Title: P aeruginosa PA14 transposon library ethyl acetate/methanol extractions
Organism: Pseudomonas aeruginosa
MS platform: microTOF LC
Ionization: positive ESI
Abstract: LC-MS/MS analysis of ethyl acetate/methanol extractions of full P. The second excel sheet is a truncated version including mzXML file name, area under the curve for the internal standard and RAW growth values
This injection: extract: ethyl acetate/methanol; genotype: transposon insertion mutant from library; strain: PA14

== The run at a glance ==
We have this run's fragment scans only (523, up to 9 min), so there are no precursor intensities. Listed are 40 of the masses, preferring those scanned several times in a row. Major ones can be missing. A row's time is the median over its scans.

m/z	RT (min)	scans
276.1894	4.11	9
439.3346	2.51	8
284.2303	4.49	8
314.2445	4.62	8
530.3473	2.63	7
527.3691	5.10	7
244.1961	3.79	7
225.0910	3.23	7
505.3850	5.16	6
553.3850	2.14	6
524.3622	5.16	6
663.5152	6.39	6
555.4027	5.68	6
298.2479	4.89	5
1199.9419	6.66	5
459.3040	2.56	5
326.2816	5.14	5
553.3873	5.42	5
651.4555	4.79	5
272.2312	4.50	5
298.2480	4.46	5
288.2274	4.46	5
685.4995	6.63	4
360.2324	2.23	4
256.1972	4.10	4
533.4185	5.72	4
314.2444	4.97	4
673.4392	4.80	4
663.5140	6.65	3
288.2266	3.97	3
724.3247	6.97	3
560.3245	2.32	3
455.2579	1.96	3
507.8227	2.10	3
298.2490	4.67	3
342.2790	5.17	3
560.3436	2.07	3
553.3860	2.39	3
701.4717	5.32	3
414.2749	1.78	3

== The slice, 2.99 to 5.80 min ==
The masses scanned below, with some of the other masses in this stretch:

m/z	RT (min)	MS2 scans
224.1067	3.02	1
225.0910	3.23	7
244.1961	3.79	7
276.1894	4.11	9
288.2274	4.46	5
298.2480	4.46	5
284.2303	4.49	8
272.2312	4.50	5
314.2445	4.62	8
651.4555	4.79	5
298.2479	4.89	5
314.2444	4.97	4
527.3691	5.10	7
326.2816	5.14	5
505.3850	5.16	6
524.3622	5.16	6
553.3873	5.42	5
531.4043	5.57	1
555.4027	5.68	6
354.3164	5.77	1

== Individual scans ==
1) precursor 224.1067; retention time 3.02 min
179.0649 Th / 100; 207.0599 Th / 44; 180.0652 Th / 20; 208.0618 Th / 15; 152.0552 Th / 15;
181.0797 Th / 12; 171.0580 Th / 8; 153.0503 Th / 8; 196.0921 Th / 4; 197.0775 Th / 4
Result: The ion is C13H15NNaO+. This ion alone may not settle the call. Some main peaks are unassigned, so the spectrum may be mixed.

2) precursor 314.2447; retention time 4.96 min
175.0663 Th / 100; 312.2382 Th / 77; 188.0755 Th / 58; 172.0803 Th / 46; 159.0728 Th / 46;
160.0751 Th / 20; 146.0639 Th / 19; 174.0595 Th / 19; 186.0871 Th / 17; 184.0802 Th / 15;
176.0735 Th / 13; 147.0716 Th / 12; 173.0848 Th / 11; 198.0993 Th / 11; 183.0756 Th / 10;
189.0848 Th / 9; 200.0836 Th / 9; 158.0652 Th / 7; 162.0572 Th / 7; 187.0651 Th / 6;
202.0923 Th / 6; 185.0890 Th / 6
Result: Ion formula probably C21H32NO+. Some main peaks are unassigned, so the spectrum may be mixed.

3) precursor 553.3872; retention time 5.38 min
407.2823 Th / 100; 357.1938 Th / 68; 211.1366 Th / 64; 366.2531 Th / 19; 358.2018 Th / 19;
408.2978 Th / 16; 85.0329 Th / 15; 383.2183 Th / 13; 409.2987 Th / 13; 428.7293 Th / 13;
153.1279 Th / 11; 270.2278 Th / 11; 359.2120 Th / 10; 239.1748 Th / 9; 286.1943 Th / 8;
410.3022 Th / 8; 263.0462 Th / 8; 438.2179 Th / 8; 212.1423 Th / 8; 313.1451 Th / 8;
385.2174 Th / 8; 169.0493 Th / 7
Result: Ion formula probably C33H54NaO5+. This ion alone may not settle the call.

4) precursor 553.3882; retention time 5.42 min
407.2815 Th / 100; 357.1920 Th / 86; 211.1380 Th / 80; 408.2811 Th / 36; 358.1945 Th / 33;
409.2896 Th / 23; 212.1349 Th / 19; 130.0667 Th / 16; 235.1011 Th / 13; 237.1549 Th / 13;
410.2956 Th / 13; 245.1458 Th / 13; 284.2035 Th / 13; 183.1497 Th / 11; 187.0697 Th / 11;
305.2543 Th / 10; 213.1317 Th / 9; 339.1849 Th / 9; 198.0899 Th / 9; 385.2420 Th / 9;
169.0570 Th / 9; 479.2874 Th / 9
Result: Ion formula probably C33H54NaO5+. This ion alone may not settle the call.

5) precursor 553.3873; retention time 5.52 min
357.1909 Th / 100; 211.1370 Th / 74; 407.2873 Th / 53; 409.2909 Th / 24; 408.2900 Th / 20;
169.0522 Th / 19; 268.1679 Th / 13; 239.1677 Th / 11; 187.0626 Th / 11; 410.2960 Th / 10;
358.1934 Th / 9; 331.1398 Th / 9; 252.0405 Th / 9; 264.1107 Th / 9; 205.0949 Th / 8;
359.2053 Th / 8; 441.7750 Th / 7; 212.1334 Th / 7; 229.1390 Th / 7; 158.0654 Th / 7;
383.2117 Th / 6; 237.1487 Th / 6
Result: Ion formula probably C33H54NaO5+. This ion alone may not settle the call.

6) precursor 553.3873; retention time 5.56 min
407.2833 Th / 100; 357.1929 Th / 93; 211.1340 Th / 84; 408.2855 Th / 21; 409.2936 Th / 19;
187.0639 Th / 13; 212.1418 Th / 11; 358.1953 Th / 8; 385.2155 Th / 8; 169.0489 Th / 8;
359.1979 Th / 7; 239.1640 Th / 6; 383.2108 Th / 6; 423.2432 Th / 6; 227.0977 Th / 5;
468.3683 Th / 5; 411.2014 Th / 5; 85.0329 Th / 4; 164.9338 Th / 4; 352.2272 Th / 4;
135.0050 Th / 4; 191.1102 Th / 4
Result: Ion formula probably C33H54NaO5+. This ion alone may not settle the call. Confidence 0.83.
Assigned peaks: 211.1340: C12H19O3+; 407.2833: C24H39O5+

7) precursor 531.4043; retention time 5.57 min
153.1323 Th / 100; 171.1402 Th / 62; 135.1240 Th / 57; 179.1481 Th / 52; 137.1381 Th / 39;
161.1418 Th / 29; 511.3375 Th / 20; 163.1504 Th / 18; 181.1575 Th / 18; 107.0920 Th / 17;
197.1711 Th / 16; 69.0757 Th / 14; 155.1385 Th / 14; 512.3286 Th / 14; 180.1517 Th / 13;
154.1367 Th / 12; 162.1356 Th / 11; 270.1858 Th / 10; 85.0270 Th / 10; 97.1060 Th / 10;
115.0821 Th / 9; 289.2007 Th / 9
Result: Ion formula probably C33H55O5+. This scan alone may not settle the call. Some main peaks are unassigned, so the spectrum may be mixed.

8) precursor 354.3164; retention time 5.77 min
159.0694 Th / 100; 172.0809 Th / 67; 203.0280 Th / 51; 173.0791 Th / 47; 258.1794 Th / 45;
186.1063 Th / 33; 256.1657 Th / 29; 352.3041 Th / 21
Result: The ion is C23H41NNa+. This ion alone may not settle the call.

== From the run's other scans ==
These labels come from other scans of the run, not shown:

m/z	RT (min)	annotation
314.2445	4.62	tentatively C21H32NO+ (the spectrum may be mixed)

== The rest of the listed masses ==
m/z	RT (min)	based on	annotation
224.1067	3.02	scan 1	probably C13H15NNaO+ (the spectrum may be mixed)
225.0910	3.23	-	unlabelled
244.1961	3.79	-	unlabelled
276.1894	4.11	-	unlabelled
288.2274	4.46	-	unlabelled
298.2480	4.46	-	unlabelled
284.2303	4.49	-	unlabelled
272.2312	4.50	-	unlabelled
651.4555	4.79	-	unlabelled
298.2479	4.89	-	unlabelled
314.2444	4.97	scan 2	tentatively C21H32NO+ (the spectrum may be mixed)
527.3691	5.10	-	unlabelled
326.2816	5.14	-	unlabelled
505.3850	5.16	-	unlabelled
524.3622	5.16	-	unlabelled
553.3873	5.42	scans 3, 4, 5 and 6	tentatively C33H54NaO5+
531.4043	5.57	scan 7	tentatively C33H55O5+ (the spectrum may be mixed)
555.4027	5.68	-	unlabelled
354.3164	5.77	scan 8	probably C23H41NNa+